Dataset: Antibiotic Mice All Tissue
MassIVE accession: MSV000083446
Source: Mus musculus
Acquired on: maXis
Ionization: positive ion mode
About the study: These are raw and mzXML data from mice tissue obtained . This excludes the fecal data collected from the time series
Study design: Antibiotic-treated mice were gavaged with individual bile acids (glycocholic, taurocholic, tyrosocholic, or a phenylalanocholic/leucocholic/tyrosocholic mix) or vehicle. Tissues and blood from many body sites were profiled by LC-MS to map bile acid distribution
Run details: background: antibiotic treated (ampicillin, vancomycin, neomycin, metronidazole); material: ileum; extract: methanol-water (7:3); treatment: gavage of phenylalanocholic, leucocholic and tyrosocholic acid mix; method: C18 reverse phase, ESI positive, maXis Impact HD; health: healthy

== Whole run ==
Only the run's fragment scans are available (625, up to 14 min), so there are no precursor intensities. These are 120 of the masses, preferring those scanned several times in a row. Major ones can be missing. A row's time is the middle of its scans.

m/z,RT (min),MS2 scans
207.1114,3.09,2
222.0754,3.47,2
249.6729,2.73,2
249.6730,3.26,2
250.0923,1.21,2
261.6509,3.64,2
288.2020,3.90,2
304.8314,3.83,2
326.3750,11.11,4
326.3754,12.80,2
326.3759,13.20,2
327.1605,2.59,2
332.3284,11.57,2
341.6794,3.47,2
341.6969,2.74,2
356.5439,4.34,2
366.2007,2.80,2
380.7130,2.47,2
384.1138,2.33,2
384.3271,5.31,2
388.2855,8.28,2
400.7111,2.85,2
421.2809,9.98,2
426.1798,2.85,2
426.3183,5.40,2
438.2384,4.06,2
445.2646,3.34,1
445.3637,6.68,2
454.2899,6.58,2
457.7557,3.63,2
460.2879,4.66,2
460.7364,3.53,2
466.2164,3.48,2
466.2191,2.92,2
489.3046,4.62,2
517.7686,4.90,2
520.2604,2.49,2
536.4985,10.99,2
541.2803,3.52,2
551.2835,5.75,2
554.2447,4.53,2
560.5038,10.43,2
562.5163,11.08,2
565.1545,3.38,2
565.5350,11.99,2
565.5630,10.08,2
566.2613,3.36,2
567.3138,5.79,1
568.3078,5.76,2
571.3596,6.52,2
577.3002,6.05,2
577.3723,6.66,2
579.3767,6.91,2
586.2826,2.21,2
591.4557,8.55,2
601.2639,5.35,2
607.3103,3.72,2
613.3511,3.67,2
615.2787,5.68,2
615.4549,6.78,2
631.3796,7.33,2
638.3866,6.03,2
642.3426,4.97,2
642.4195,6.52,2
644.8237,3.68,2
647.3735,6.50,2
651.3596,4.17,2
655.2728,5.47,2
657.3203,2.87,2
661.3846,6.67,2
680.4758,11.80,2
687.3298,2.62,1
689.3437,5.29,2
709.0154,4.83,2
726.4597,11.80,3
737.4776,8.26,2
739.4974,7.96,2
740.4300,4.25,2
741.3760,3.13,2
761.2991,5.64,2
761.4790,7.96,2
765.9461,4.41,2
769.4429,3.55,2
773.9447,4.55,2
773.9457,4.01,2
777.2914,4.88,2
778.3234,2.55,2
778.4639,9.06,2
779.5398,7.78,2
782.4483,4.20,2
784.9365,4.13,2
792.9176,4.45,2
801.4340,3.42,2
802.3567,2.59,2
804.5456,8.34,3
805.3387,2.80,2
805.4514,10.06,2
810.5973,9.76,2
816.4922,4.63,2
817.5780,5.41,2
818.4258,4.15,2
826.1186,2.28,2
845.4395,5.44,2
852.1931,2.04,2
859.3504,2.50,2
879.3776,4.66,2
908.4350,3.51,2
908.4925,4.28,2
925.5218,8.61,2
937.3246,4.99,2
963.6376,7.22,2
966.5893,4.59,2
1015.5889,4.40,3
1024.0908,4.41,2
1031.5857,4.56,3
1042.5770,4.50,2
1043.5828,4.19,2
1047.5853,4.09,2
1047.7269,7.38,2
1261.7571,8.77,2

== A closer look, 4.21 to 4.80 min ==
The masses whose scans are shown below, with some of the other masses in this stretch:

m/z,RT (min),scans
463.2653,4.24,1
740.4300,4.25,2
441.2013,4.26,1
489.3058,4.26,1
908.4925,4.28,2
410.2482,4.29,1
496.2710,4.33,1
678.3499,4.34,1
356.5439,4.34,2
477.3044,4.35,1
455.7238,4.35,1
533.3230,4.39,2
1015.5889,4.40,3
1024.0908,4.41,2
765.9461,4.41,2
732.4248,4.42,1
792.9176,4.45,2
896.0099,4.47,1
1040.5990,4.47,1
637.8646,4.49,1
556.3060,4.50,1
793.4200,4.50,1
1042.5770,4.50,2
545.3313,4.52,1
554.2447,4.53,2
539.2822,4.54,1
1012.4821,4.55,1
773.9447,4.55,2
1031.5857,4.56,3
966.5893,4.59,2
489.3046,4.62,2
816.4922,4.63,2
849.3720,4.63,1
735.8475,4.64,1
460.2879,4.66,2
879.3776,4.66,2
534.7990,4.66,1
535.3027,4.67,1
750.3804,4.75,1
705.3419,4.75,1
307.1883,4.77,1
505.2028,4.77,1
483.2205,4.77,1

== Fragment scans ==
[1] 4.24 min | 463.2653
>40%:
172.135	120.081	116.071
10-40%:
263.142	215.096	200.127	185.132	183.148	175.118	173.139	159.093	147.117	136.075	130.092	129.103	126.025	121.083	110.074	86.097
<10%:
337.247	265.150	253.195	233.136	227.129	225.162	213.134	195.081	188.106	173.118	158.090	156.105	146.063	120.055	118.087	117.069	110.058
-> Low-mass fragments fit 147.117 C11H15+, 120.081 C8H10N+, 118.087 C5H12NO2+, 116.071 C5H10NO2+, 86.097 C5H12N+.

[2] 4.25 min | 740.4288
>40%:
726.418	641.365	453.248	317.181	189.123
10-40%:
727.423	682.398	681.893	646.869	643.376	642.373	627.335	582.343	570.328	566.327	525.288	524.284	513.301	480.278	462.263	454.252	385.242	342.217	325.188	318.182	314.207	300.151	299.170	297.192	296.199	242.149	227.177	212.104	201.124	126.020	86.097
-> Candidate ion formulas, none certain: C40H63NNaO10+ 0.09. Low-mass fragments fit 86.097 C5H12N+.

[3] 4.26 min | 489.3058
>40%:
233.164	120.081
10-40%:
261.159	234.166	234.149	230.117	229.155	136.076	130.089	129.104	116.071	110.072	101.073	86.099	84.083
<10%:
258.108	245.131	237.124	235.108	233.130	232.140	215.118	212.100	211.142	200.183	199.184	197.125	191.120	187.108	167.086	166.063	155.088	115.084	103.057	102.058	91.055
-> Best ion formula, uncertain: C26H41N4O5+. Estimated probability 0.53.
Assigned peaks: 91.055 C7H7+ | 110.072 C5H8N3+ | 116.071 C5H10NO2+ | 120.081 C8H10N+ | 136.076 C8H10NO+ | 167.086 C13H11+ | 187.108 C8H15N2O3+ | 197.125 C5H17N4O4+ | 211.142 C11H19N2O2+ | 212.100 C9H14N3O3+ | 215.118 C13H15N2O+ | 229.155 C11H21N2O3+ | 230.117 C14H16NO2+ | 233.164 C14H21N2O+ | 234.149 C14H20NO2+ | 235.108 C12H15N2O3+ | 237.124 C12H17N2O3+ | 245.131 C19H17+ | 258.108 C10H16N3O5+ | 261.159 C15H21N2O2+

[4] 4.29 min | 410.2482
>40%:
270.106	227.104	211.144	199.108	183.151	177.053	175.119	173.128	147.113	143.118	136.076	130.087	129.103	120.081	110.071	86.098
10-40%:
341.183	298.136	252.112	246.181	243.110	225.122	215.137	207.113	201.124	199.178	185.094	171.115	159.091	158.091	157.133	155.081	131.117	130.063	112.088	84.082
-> Low-mass fragments fit 143.118 C7H15N2O+, 130.087 C6H12NO2+, 129.103 C6H13N2O+, 120.081 C8H10N+, 84.082 C5H10N+.

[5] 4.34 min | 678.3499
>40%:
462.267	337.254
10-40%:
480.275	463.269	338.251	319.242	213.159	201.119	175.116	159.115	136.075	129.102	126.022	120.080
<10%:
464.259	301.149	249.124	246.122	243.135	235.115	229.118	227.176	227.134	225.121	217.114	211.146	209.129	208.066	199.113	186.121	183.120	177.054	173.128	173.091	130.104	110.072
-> Likely formula C32H55NO12S ([M+H]+, ion C32H56NO12S+). Estimated probability 0.76.
Candidates for C32H55NO12S [M+H]+, with the chance of each: CC(CCC(=O)NCCS(=O)(=O)O)C1CCC2C3C(O)CC4CC(OC5OC(CO)C(O)C(O)C5O)CCC4(C)C3CC(O)C12C, p=0.44 | something else, p=0.56
Assigned peaks: 120.080 C8H10N+ | 126.022 C2H8NO3S+ | 136.075 C8H10NO+ | 159.115 C12H15+ | 175.116 C9H19OS+ | 177.054 C10H9O3+ | 183.120 C11H19S+ | 199.113 C11H19OS+ | 211.146 C16H19+ | 243.135 C16H19O2+ | 249.124 C18H17O+ | 462.267 C22H40NO9+

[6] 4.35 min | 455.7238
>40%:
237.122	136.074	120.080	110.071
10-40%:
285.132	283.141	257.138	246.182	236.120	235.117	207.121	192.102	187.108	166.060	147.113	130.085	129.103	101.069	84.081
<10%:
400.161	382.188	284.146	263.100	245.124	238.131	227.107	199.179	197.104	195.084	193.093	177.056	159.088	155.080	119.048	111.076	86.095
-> Low-mass fragments fit 129.103 C6H13N2O+, 86.095 C5H12N+, 84.081 C5H10N+.

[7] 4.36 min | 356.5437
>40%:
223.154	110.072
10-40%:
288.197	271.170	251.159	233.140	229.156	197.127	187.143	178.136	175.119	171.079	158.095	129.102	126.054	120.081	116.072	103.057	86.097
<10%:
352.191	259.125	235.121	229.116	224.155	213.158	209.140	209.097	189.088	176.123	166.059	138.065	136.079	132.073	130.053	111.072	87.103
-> Low-mass fragments fit 120.081 C8H10N+, 86.097 C5H12N+.

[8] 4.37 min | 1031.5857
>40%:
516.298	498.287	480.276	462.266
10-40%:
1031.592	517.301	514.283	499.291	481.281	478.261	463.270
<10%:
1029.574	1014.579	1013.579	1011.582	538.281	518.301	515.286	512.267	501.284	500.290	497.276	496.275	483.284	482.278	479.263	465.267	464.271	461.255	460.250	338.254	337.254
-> Ion formula C52H91N2O14S2+; adduct and structure open. Estimated probability 1.00. Class: Steroids and steroid derivatives.

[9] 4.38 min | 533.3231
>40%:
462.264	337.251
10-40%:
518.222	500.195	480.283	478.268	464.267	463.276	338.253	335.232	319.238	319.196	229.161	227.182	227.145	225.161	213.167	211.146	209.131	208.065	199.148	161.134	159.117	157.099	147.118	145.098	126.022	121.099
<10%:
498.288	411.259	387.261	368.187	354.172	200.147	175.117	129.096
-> C26H45NO7S, [M+NH4]+: Taurocholic acid or an isomer (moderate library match). CC(CCC(=O)NCCS(=O)(=O)O)C1CCC2C3C(O)CC4CC(O)CCC4(C)C3CC(O)C12C. Belongs to Lipids and lipid-like molecules / Steroids and steroid derivatives.
Assigned peaks: 126.022 C2H8NO3S+ | 147.118 C8H19S+ | 159.117 C12H15+ | 161.134 C9H21S+ | 199.148 C15H19+ | 208.065 C7H14NO4S+ | 211.146 C16H19+ | 213.167 C13H25S+ | 227.145 C13H23OS+ | 227.182 C14H27S+ | 229.161 C13H25OS+ | 462.264 C26H40NO4S+ | 498.288 C26H44NO6S+ (H2O + NH3 lost)

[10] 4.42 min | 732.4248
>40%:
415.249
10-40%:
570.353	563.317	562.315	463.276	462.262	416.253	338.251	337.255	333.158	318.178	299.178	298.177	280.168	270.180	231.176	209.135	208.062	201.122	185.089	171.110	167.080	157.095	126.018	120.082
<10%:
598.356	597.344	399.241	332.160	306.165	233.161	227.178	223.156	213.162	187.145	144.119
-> Best ion formula, uncertain: C36H58N7O9+. A better scan would help confirm this. Estimated probability 0.68.
Assigned peaks: 126.018 C5H4NO3+ | 187.145 C9H19N2O2+ | 201.122 C9H17N2O3+ | 213.162 C16H21+ | 227.178 C17H23+ | 231.176 C16H23O+ | 233.161 C9H21N4O3+ | 270.180 C13H24N3O3+ | 280.168 C19H22NO+

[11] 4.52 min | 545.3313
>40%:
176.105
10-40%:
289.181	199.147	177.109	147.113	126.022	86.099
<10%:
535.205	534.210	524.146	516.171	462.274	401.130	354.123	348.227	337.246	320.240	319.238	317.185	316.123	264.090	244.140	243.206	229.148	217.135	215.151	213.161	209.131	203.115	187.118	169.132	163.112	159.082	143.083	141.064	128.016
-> Likely formula C29H44N4O6 ([M+H]+, ion C29H45N4O6+). A better scan would help confirm this. Estimated probability 0.73.
Assigned peaks: 141.064 C6H9N2O2+ | 147.113 C6H15N2O2+ | 163.112 C11H15O+ | 169.132 C9H17N2O+ | 176.105 C11H14NO+ | 187.118 C7H15N4O2+ | 199.147 C15H19+ | 209.131 C16H17+ | 213.161 C11H21N2O2+ | 243.206 C13H27N2O2+ | 317.185 C18H25N2O3+ | 320.240 C16H34NO5+ | 348.227 C19H30N3O3+ (C10H15NO3 lost) | 462.274 C28H36N3O3+

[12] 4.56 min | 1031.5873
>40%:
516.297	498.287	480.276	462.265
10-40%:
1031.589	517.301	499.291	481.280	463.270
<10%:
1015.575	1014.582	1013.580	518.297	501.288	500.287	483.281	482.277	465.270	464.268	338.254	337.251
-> Ion formula C52H91N2O14S2+; adduct and structure open. Estimated probability 1.00.

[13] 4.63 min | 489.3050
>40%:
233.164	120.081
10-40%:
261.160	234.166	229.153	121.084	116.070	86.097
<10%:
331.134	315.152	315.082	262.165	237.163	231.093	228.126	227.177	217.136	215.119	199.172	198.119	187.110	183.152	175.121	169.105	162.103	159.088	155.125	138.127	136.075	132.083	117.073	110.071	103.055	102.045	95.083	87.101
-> Likely formula C26H40N4O5 ([M+H]+, ion C26H41N4O5+). Estimated probability 0.96. Class: Polypeptides.
Assigned peaks: 86.097 C5H12N+ | 103.055 C8H7+ | 110.071 C5H8N3+ | 116.070 C5H10NO2+ | 120.081 C8H10N+ | 136.075 C8H10NO+ | 229.153 C11H21N2O3+ | 233.164 C14H21N2O+ | 261.160 C15H21N2O2+

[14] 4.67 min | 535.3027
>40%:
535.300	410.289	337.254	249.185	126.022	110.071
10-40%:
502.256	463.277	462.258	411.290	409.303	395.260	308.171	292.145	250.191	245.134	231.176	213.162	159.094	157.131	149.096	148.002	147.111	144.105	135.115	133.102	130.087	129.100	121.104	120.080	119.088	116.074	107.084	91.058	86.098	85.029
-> Low-mass fragments fit 147.111 C6H15N2O2+, 85.029 C4H5O2+.

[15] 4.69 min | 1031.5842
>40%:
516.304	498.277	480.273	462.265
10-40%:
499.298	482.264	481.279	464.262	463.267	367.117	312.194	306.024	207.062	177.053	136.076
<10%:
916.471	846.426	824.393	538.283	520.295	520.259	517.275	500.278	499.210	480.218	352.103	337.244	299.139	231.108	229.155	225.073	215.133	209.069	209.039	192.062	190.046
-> Ion formula C52H91N2O14S2+; adduct and structure open. Estimated probability 1.00.
Assigned peaks: 136.076 C8H10NO+ | 177.053 C10H9O3+ | 209.069 C13H9N2O+ | 229.155 C11H21N2O3+ | 312.194 C20H26NO2+ | 824.393 C38H66NO14S2+

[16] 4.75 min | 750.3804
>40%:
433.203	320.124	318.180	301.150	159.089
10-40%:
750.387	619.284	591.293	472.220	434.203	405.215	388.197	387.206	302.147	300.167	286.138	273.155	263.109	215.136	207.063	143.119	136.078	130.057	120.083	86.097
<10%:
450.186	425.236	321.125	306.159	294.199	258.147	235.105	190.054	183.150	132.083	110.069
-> Likely formula C38H51N7O9 ([M+H]+, ion C38H52N7O9+). Estimated probability 0.84. Class: Polypeptides.
Assigned peaks: 86.097 C5H12N+ | 110.069 C5H8N3+ | 183.150 C10H19N2O+ | 263.109 C7H15N6O5+ | 273.155 C11H21N4O4+ | 294.199 C12H28N3O5+ | 306.159 C19H20N3O+ | 318.180 C17H24N3O3+ | 750.387 C38H52N7O9+ (precursor)

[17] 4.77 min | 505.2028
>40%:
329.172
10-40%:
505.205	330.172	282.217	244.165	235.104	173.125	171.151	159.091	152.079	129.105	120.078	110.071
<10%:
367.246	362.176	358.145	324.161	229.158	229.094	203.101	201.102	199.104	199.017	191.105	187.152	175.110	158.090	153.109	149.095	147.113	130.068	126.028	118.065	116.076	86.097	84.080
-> Best ion formula, uncertain: C24H34NaO10+. A better scan would help confirm this. Estimated probability 0.78.
Assigned peaks: 149.095 C10H13O+ | 505.205 C24H34NaO10+ (precursor)

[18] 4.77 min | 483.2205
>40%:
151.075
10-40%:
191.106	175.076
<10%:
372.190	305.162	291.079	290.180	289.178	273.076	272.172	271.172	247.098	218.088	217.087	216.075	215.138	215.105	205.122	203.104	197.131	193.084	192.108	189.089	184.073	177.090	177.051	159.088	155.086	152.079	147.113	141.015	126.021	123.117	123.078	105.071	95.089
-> Likely formula C24H34O10 ([M+H]+, ion C24H35O10+). Estimated probability 0.90.
Assigned peaks: 151.075 C9H11O2+ | 175.076 C11H11O2+ | 177.090 C11H13O2+ | 191.106 C12H15O2+ | 217.087 C13H13O3+ | 289.178 C18H25O3+ (C6H10O7 lost)

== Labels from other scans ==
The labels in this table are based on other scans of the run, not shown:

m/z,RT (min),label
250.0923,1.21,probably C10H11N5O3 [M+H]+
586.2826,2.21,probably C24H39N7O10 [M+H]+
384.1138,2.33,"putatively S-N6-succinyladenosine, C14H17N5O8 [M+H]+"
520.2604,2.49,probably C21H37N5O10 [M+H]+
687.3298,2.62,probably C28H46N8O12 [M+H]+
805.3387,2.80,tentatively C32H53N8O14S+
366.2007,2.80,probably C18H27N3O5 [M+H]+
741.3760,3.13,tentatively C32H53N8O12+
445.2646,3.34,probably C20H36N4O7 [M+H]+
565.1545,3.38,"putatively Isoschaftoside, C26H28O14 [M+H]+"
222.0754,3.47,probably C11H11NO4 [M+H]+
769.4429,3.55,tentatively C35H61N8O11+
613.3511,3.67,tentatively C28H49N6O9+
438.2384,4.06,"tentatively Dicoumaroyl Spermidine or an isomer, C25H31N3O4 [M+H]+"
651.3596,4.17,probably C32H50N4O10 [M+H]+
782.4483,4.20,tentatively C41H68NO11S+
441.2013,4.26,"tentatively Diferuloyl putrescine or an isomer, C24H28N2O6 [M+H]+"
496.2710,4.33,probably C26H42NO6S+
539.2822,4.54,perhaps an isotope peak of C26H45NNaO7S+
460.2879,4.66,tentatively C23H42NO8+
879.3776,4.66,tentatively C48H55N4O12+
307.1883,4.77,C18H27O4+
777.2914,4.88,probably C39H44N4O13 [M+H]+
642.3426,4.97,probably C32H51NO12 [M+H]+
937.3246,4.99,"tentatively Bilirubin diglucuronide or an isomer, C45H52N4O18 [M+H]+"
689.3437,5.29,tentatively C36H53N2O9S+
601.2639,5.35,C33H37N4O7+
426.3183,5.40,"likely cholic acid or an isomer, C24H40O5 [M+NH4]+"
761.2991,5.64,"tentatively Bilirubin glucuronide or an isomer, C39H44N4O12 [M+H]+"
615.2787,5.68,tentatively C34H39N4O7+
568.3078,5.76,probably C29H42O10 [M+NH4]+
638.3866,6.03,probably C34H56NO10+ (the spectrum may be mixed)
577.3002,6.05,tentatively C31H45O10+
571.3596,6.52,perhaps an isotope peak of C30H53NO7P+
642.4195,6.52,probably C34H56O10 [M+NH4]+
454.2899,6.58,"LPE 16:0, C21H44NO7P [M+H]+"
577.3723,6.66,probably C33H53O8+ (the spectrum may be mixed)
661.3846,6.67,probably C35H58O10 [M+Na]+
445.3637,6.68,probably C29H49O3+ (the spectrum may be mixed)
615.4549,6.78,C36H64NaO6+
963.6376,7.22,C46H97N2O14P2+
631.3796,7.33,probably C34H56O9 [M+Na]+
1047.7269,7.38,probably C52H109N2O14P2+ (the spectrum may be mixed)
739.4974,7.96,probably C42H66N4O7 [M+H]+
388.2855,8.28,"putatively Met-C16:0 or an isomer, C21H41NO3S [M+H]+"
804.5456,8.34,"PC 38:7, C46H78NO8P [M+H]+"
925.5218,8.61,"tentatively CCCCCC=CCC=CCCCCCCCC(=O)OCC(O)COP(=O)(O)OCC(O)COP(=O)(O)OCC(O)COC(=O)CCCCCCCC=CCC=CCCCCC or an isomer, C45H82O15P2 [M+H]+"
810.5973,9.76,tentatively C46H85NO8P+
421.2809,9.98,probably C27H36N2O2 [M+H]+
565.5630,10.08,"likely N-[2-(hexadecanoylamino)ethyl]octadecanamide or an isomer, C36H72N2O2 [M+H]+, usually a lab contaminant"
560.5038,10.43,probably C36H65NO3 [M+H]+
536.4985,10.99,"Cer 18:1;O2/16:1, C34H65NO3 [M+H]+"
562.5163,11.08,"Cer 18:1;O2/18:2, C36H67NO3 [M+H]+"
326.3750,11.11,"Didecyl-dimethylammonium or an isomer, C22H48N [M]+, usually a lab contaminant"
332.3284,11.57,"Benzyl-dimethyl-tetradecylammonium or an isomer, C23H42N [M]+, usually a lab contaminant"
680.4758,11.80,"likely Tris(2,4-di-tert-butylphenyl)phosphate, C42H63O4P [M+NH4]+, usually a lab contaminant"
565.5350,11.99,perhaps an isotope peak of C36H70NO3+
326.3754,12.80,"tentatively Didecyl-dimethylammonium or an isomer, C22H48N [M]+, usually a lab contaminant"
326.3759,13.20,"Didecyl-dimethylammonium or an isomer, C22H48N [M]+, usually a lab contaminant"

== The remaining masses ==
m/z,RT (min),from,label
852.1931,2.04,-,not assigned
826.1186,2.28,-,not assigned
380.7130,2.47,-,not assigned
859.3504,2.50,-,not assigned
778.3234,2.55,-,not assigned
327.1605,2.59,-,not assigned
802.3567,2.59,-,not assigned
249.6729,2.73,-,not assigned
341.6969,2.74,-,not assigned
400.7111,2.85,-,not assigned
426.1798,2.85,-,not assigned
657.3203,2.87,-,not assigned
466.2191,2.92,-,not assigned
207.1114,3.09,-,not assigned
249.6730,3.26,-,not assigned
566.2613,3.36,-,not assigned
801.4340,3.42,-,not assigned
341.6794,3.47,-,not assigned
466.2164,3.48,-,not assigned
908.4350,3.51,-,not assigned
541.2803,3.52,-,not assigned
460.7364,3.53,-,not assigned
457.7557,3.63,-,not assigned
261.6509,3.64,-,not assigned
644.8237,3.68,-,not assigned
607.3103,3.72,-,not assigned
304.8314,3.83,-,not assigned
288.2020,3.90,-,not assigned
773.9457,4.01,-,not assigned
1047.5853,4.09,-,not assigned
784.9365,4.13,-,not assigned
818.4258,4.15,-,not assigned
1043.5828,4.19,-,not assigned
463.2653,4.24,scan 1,not assigned
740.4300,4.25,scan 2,not assigned
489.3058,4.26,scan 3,tentatively C26H41N4O5+
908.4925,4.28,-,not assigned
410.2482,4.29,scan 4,not assigned
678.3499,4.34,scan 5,probably C32H55NO12S [M+H]+
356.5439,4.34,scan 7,not assigned
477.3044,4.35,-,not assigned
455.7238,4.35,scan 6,not assigned
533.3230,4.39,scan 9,"tentatively Taurocholic acid or an isomer, C26H45NO7S [M+NH4]+"
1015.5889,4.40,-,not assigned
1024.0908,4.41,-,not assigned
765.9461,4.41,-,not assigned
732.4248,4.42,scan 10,tentatively C36H58N7O9+
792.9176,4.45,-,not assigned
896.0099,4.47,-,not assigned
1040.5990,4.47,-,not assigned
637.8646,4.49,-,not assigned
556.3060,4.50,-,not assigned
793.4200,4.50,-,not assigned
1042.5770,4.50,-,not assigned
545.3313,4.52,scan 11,probably C29H44N4O6 [M+H]+
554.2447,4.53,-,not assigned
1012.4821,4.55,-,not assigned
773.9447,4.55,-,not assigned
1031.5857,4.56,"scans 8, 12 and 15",C52H91N2O14S2+
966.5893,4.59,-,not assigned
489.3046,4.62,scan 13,probably C26H40N4O5 [M+H]+
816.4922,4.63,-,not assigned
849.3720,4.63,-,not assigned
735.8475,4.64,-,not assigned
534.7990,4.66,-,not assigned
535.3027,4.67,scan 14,not assigned
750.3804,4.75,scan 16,probably C38H51N7O9 [M+H]+
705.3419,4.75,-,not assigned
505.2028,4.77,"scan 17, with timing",probably [M+Na]+ of the molecule that gives 483.2205 (C24H34O10)
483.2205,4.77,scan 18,probably C24H34O10 [M+H]+
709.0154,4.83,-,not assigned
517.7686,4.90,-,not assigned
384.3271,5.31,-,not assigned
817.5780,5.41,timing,probably [2M+H]+ of the molecule that gives 426.3183 (likely cholic acid or an isomer)
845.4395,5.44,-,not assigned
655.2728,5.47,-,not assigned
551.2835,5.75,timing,probably [M+H]+ of the molecule that gives 568.3078 (C29H42O10)
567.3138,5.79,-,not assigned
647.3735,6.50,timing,probably [M+Na]+ of the molecule that gives 642.4195 (C34H56O10)
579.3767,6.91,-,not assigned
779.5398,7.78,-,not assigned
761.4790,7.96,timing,probably [M+Na]+ of the molecule that gives 739.4974 (C42H66N4O7)
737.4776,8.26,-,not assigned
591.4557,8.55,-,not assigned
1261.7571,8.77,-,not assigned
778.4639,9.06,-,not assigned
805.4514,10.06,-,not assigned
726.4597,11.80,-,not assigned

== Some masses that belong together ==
- At 4.77 min, 2 masses probably come from one molecule, C24H34O10: 483.2205 [M+H]+ and 505.2028 [M+Na]+.
- At 5.40 min, 2 masses probably come from one molecule, likely cholic acid or an isomer (C24H40O5): 426.3183 [M+NH4]+ and 817.5780 [2M+H]+.
- At 5.76 min, 2 masses probably come from one molecule, C29H42O10: 568.3078 [M+NH4]+ and 551.2835 [M+H]+.
- At 6.52 min, 2 masses probably come from one molecule, C34H56O10: 642.4195 [M+NH4]+ and 647.3735 [M+Na]+.
- At 7.96 min, 2 masses probably come from one molecule, C42H66N4O7: 739.4974 [M+H]+ and 761.4790 [M+Na]+.